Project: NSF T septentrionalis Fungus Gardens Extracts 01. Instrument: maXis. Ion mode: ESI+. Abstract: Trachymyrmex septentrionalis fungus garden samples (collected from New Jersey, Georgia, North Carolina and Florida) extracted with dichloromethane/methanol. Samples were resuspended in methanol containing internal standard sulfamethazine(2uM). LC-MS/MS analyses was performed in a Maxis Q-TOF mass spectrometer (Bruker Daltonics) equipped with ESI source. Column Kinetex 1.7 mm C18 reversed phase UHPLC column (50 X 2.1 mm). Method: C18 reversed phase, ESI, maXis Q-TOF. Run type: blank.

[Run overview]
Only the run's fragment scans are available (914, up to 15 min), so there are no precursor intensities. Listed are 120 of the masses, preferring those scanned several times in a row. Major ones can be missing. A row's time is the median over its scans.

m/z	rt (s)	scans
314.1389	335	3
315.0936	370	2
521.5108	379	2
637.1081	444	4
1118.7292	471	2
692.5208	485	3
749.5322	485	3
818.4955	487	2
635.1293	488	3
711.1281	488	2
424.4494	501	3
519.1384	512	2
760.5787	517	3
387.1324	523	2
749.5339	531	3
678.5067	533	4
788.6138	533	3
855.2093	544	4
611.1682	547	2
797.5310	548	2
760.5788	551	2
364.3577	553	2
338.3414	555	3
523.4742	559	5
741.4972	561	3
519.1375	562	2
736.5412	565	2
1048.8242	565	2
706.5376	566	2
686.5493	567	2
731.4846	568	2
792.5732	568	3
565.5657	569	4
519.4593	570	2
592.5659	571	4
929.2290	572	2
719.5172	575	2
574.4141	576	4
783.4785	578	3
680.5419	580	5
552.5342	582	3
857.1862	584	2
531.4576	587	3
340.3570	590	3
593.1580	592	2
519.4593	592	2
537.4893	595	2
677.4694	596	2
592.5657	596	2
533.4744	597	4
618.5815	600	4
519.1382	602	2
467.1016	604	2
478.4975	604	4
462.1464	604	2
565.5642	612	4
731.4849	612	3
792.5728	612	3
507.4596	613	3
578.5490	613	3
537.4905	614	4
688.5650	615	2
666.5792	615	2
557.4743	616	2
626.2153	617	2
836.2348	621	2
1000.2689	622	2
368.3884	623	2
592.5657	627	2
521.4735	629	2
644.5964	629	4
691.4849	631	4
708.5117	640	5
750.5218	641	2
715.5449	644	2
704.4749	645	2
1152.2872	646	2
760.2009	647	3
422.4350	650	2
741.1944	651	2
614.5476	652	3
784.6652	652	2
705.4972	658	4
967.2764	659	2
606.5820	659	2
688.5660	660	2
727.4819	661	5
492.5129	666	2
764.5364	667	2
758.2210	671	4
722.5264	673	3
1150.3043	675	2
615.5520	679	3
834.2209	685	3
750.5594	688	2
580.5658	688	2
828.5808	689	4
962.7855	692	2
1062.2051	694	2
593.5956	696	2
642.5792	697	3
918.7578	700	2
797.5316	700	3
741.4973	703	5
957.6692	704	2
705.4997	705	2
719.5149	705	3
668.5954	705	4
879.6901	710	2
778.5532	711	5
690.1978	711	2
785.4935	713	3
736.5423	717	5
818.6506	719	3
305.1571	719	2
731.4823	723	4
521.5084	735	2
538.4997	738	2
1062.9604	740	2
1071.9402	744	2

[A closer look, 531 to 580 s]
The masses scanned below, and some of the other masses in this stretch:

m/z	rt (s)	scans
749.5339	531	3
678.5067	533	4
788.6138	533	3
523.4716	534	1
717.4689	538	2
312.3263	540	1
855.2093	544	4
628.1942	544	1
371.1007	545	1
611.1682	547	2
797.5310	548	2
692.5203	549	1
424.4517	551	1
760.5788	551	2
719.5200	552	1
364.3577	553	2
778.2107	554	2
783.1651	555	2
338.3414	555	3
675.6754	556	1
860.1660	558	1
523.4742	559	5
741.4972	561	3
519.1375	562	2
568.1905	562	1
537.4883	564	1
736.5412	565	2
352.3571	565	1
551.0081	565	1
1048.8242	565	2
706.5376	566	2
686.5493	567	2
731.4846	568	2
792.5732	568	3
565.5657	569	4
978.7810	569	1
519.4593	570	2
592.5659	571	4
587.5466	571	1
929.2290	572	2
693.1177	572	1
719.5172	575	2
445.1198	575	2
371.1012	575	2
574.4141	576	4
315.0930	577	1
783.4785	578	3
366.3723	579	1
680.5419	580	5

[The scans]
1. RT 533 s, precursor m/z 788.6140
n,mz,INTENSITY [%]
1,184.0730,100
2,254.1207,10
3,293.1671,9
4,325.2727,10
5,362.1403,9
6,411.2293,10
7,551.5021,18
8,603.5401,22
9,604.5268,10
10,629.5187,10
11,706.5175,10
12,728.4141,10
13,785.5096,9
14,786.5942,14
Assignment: Level 3: PC 36:1 | C44H86NO8P | [M+H]+. Sum composition; the individual chains are not resolved.
Assigned peaks:
  184.0730 = C5H15NO4P+
  325.2727 = C20H37O3+
  411.2293 = C22H36O5P+
  551.5021 = C35H67O4+

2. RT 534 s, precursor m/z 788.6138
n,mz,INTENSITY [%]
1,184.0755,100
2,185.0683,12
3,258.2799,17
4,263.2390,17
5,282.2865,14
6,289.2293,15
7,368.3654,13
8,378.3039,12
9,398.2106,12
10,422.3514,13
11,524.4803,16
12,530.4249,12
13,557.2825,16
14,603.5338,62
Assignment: Probably PC 36:1, C44H86NO8P, as [M+H]+.
Assigned peaks:
  184.0755 = C12H10NO+
  185.0683 = C8H11NO4+•
  258.2799 = C16H36NO+
  603.5338 = C39H71O4+

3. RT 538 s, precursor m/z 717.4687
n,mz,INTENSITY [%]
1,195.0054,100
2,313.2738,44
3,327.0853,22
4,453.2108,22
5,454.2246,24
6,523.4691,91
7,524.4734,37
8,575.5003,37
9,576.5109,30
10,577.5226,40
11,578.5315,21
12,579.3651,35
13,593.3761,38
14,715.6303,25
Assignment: Tentative composition C36H71NaO10P+.
Assigned peaks:
  313.2738 = C19H37O3+
  575.5003 = C35H68NaO4+ loss of CH3O6P
  593.3761 = C28H59NaO9P+ loss of C8H12O

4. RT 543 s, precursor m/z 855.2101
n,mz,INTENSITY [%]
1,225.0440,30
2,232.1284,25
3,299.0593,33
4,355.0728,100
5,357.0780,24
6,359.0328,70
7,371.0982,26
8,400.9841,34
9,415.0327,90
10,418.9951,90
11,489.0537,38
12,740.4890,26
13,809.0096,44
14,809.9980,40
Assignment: Tentative composition C42H40NaO18+. This scan alone may not settle the call.
Assigned peaks:
  371.0982 = C16H19O10+
  400.9841 = C10H9O17+
  415.0327 = C10H16NaO16+

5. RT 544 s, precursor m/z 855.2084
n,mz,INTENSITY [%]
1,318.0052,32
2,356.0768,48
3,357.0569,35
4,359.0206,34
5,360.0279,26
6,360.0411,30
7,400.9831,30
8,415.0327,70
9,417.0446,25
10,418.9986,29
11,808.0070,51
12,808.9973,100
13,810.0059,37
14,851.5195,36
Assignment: Tentative composition C42H40NaO18+.

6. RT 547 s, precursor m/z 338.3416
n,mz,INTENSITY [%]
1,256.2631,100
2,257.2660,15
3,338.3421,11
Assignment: Likely N-cyclohexylhexadecanamide, CCCCCCCCCCCCCCCC(=O)NC1CCCCC1 or a close isomer (C22H43NO, [M+H]+). Class: Fatty Acyls.
Assigned peaks:
  256.2631 = C16H34NO+ loss of C6H10
  338.3421 = precursor

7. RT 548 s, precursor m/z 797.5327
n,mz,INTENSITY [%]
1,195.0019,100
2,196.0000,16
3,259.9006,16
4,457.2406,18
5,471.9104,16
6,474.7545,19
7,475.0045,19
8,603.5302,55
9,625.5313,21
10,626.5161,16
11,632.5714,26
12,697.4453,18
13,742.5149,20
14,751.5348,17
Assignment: Ion formula C42H79NaO10P+; adduct and structure open. Class: Glycerophospholipids. This scan alone may not settle the call.
Assigned peaks:
  195.0019 = C3H9NaO6P+
  603.5302 = C37H72NaO4+ loss of C5H7O6P
  742.5149 = C41H75O9P+•

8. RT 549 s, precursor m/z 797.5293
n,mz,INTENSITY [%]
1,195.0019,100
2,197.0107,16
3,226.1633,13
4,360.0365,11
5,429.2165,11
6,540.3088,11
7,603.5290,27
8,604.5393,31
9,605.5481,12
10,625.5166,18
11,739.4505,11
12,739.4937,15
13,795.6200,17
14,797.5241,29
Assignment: Likely formula C42H79O10P ([M+Na]+, ion C42H79NaO10P+). Class: Glycerophospholipids.
Assigned peaks:
  195.0019 = C3H9NaO6P+
  603.5290 = C37H72NaO4+ loss of C5H7O6P
  739.4505 = C38H69NaO10P+ loss of C4H10
  797.5241 = precursor

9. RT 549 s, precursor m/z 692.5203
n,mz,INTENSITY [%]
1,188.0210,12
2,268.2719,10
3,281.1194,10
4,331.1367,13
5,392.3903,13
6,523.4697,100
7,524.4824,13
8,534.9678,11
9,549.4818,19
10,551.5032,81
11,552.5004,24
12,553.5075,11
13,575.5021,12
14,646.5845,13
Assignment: Fragments are those of a phosphatidylethanolamine. Mass fits PE 32:0, C37H74NO8P, as [M+H]+. Sum composition; the individual chains are not resolved.
Assigned peaks:
  523.4697 = C33H63O4+ loss of C4H12NO4P
  524.4824 = C36H62NO+
  551.5032 = C35H67O4+ loss of C2H8NO4P
  552.5004 = C34H66NO4+ loss of C3H9O4P

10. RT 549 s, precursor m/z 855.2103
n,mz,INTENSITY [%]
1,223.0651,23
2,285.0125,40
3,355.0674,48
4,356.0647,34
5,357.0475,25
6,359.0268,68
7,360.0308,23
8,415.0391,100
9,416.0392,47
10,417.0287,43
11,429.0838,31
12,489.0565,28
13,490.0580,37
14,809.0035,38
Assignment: Tentative composition C42H40NaO18+. This scan alone may not settle the call.
Assigned peaks:
  356.0647 = C20H13NaO5+•
  429.0838 = C12H22NaO15+
  489.0565 = C27H14NaO8+

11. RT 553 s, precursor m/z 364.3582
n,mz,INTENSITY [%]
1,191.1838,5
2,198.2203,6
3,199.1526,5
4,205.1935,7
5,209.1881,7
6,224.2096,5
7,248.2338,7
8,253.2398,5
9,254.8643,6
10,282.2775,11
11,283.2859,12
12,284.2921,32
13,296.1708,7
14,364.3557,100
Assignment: Tentative composition C24H46NO+. This scan alone may not settle the call.

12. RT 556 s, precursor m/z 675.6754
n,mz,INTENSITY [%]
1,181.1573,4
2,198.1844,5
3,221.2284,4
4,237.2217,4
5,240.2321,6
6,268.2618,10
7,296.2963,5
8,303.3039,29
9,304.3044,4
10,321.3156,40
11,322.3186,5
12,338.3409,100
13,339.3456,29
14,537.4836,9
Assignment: Appears at about the same time as scan 6, and together they fit one molecule, C22H43NO, as [M+H]+ there and [2M+H]+ here. That would make the ion C44H87N2O2+.
Assigned peaks:
  198.1844 = C12H24NO+
  237.2217 = C16H29O+
  240.2321 = C15H30NO+
  303.3039 = C22H39+
  321.3156 = C22H41O+
  338.3409 = C22H44NO+

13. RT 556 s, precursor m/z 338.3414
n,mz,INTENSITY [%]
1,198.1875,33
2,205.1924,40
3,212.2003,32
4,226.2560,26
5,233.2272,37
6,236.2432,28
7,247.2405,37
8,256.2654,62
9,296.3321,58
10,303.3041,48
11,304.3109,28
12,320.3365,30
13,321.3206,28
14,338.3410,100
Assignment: Tentative composition C22H44NO+.

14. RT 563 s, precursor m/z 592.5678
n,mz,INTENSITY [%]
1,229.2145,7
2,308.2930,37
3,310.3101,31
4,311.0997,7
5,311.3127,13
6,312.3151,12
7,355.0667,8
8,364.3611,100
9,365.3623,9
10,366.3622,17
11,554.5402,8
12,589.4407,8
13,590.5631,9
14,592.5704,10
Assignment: Tentative composition C38H74NO3+. This scan alone may not settle the call. Much of the strong signal is not assigned to this ion.

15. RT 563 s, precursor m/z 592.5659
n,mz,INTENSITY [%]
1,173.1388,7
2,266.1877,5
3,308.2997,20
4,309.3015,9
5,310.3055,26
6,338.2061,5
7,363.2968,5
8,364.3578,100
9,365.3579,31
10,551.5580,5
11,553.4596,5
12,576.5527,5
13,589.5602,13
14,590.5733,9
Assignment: Tentative composition C38H74NO3+.
Assigned peaks:
  364.3578 = C24H46NO+

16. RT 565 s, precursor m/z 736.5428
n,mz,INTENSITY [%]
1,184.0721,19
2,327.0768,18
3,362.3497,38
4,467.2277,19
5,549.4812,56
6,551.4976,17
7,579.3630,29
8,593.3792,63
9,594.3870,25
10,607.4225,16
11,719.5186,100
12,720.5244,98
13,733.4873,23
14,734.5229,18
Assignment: Mass differences fit NH3 to 719.5186. Tentative formulas, best first: C39H75N3NaO8+ 0.09.

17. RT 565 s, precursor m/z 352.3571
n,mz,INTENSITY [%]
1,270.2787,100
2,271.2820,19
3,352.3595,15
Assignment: Likely formula C23H45NO ([M+H]+, ion C23H46NO+).
Assigned peaks:
  270.2787 = C17H36NO+ loss of C6H10
  352.3595 = precursor
Structure candidates for C23H45NO [M+H]+, most likely first:
  N-cyclohexylheptadecanamide, CCCCCCCCCCCCCCCCC(=O)NC1CCCCC1 (0.25)
  CCCCCCCCCCCCCCCC(=O)N(C)C1CCCCC1 (in silico) (0.04)
  none of these (0.71)

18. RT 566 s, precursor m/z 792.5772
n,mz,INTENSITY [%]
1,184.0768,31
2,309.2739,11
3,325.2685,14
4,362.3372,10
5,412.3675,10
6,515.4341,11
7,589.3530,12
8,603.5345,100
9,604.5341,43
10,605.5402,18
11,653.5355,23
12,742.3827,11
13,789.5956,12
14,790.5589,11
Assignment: [M+NH4]+ of PG 36:2, C42H79O10P (rule-based lipid annotation). Only the total of carbons and double bonds is known.
Assigned peaks:
  603.5345 = C39H71O4+
  653.5355 = C39H73O7+ loss of C3H10NO3P

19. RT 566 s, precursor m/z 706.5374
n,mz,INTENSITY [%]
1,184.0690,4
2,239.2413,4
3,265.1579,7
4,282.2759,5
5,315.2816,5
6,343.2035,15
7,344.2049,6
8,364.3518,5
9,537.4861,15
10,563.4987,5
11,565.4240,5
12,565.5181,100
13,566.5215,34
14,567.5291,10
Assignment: Fragments are those of a phosphatidylethanolamine. Mass fits PE 33:0, C38H76NO8P, as [M+H]+.
Assigned peaks:
  265.1579 = C19H21O+
  343.2035 = C18H32O4P+
  537.4861 = C34H65O4+ loss of C4H12NO4P
  565.4240 = C30H62O7P+ loss of C8H15NO
  565.5181 = C36H69O4+ loss of C2H8NO4P

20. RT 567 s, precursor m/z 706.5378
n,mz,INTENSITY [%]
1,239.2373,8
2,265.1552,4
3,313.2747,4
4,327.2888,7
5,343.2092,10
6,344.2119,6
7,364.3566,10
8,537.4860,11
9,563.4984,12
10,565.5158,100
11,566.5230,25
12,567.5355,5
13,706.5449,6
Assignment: [M+H]+ of PE 33:0, C38H76NO8P (rule-based lipid annotation). Sum composition; the individual chains are not resolved.
Assigned peaks:
  239.2373 = C16H31O+
  265.1552 = C12H26O4P+
  313.2747 = C19H37O3+
  327.2888 = C20H39O3+
  364.3566 = C24H46NO+
  537.4860 = C34H65O4+ loss of C4H12NO4P
  565.5158 = C36H69O4+ loss of C2H8NO4P
  567.5355 = C36H71O4+ loss of C2H6NO4P
  706.5449 = precursor

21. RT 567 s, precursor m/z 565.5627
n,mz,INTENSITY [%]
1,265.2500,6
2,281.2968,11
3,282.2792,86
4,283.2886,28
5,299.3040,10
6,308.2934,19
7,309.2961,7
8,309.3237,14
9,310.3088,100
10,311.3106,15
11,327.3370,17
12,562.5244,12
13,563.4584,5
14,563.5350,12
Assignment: Likely N-[2-(hexadecanoylamino)ethyl]octadecanamide, CCCCCCCCCCCCCCCCCC(=O)NCCNC(=O)CCCCCCCCCCCCCCC or a close isomer (C36H72N2O2, [M+H]+). Class: Fatty Acyls. This scan alone may not settle the call.
Assigned peaks:
  282.2792 = C18H36NO+
  299.3040 = C18H39N2O+
  308.2934 = C20H38NO+
  310.3088 = C20H40NO+
  327.3370 = C20H43N2O+

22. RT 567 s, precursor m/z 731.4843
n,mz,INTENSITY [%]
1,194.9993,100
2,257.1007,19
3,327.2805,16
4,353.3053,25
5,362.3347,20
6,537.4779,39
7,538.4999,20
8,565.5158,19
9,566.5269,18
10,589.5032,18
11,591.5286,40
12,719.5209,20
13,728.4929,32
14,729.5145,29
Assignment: Tentative composition C37H73NaO10P+. This ion alone may not settle the call.

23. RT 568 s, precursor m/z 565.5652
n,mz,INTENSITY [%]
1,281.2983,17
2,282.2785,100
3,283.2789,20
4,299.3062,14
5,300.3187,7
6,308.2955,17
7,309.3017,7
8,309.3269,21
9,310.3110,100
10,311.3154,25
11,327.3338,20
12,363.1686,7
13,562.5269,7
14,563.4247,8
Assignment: Likely N-[2-(hexadecanoylamino)ethyl]octadecanamide, CCCCCCCCCCCCCCCCCC(=O)NCCNC(=O)CCCCCCCCCCCCCCC or a close isomer (C36H72N2O2, [M+H]+). This scan alone may not settle the call.
Assigned peaks:
  282.2785 = C18H36NO+
  299.3062 = C18H39N2O+
  308.2955 = C20H38NO+
  309.3269 = C20H41N2+
  310.3110 = C20H40NO+

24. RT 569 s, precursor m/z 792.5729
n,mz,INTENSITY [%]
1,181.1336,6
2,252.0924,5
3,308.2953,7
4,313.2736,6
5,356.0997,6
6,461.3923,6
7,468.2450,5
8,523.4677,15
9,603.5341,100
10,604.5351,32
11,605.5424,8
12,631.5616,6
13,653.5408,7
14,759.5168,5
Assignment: PG 36:2, C42H79O10P, [M+NH4]+; phosphatidylglycerol (or its isomer BMP) by its class-specific fragments. Sum composition; the individual chains are not resolved.
Assigned peaks:
  308.2953 = C20H38NO+
  313.2736 = C19H37O3+
  603.5341 = C39H71O4+

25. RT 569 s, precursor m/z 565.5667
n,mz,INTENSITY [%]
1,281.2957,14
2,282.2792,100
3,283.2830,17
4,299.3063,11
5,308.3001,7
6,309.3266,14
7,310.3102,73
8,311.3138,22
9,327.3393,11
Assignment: Likely N-[2-(hexadecanoylamino)ethyl]octadecanamide, CCCCCCCCCCCCCCCCCC(=O)NCCNC(=O)CCCCCCCCCCCCCCC or a close isomer (C36H72N2O2, [M+H]+). Class: Fatty Acyls.
Assigned peaks:
  281.2957 = C18H37N2+
  282.2792 = C18H36NO+
  299.3063 = C18H39N2O+
  309.3266 = C20H41N2+
  310.3102 = C20H40NO+

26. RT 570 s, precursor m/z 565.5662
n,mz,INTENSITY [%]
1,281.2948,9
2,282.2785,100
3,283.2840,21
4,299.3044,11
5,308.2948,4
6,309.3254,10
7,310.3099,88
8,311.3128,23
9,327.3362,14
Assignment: Likely N-[2-(hexadecanoylamino)ethyl]octadecanamide, CCCCCCCCCCCCCCCCCC(=O)NCCNC(=O)CCCCCCCCCCCCCCC or a close isomer (C36H72N2O2, [M+H]+). Class: Fatty Acyls.
Assigned peaks:
  281.2948 = C18H37N2+
  282.2785 = C18H36NO+
  299.3044 = C18H39N2O+
  308.2948 = C20H38NO+
  309.3254 = C20H41N2+
  310.3099 = C20H40NO+
  327.3362 = C20H43N2O+

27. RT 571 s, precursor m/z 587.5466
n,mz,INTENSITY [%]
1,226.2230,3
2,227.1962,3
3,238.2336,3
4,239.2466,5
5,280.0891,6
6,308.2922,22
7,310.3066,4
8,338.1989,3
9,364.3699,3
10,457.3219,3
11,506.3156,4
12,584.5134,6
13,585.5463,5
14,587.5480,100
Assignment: Elutes with scan 21, and together they fit one molecule, C36H72N2O2, as [M+H]+ there and [M+Na]+ here. The ion is then C36H72N2NaO2+.

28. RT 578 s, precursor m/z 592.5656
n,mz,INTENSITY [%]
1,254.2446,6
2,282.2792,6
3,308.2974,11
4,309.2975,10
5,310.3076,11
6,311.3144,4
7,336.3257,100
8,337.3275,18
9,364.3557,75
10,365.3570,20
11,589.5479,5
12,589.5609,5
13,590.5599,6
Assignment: Tentative composition C38H74NO3+. This scan alone may not settle the call.
Assigned peaks:
  282.2792 = C18H36NO+
  336.3257 = C22H42NO+
  364.3557 = C24H46NO+

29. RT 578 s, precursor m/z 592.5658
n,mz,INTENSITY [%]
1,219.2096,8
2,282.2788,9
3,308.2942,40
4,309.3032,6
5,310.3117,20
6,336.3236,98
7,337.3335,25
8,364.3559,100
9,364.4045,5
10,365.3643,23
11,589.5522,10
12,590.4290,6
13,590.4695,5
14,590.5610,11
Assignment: Likely formula C38H73NO3 ([M+H]+, ion C38H74NO3+).
Assigned peaks:
  219.2096 = C16H27+
  282.2788 = C18H36NO+
  308.2942 = C20H38NO+
  364.3559 = C24H46NO+

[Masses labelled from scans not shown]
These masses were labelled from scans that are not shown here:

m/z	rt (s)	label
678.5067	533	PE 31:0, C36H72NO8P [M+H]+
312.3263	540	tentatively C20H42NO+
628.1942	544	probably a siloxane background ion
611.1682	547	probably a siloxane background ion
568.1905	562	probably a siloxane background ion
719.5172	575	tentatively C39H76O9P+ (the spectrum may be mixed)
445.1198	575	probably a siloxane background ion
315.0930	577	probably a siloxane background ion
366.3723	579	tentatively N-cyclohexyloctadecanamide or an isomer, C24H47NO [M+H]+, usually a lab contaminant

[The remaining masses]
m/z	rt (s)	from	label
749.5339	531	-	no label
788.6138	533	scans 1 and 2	PC 36:1, C44H86NO8P [M+H]+
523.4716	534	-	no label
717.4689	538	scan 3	tentatively C36H71NaO10P+
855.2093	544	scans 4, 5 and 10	tentatively C42H40NaO18+
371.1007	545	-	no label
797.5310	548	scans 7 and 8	probably C42H79O10P [M+Na]+
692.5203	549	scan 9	PE 32:0, C37H74NO8P [M+H]+
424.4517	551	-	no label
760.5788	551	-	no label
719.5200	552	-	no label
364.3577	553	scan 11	tentatively C24H46NO+
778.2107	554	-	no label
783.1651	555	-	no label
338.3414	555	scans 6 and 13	likely N-cyclohexylhexadecanamide or an isomer, C22H43NO [M+H]+, usually a lab contaminant
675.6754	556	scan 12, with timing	probably [2M+H]+ of the molecule that gives 338.3414 (likely N-cyclohexylhexadecanamide or an isomer), usually a lab contaminant
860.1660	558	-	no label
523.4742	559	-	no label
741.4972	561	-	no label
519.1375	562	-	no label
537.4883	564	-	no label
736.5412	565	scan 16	no label
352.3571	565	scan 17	probably C23H45NO [M+H]+
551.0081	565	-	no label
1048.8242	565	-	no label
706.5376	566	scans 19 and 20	PE 33:0, C38H76NO8P [M+H]+
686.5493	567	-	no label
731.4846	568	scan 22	tentatively C37H73NaO10P+
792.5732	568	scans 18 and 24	PG 36:2 or its isomer BMP, C42H79O10P [M+NH4]+
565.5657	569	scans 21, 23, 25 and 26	likely N-[2-(hexadecanoylamino)ethyl]octadecanamide or an isomer, C36H72N2O2 [M+H]+, usually a lab contaminant
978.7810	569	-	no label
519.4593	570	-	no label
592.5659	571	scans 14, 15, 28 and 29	probably C38H73NO3 [M+H]+
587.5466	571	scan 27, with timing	probably [M+Na]+ of the molecule that gives 565.5657 (likely N-[2-(hexadecanoylamino)ethyl]octadecanamide or an isomer), usually a lab contaminant
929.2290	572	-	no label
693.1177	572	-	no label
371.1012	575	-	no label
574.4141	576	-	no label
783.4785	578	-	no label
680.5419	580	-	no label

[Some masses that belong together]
- At 555 s, 2 masses probably come from one molecule, likely N-cyclohexylhexadecanamide or an isomer (C22H43NO), usually a lab contaminant: 338.3414 [M+H]+ and 675.6754 [2M+H]+.
- At 569 s, 2 masses probably come from one molecule, likely N-[2-(hexadecanoylamino)ethyl]octadecanamide or an isomer (C36H72N2O2), usually a lab contaminant: 565.5657 [M+H]+ and 587.5466 [M+Na]+.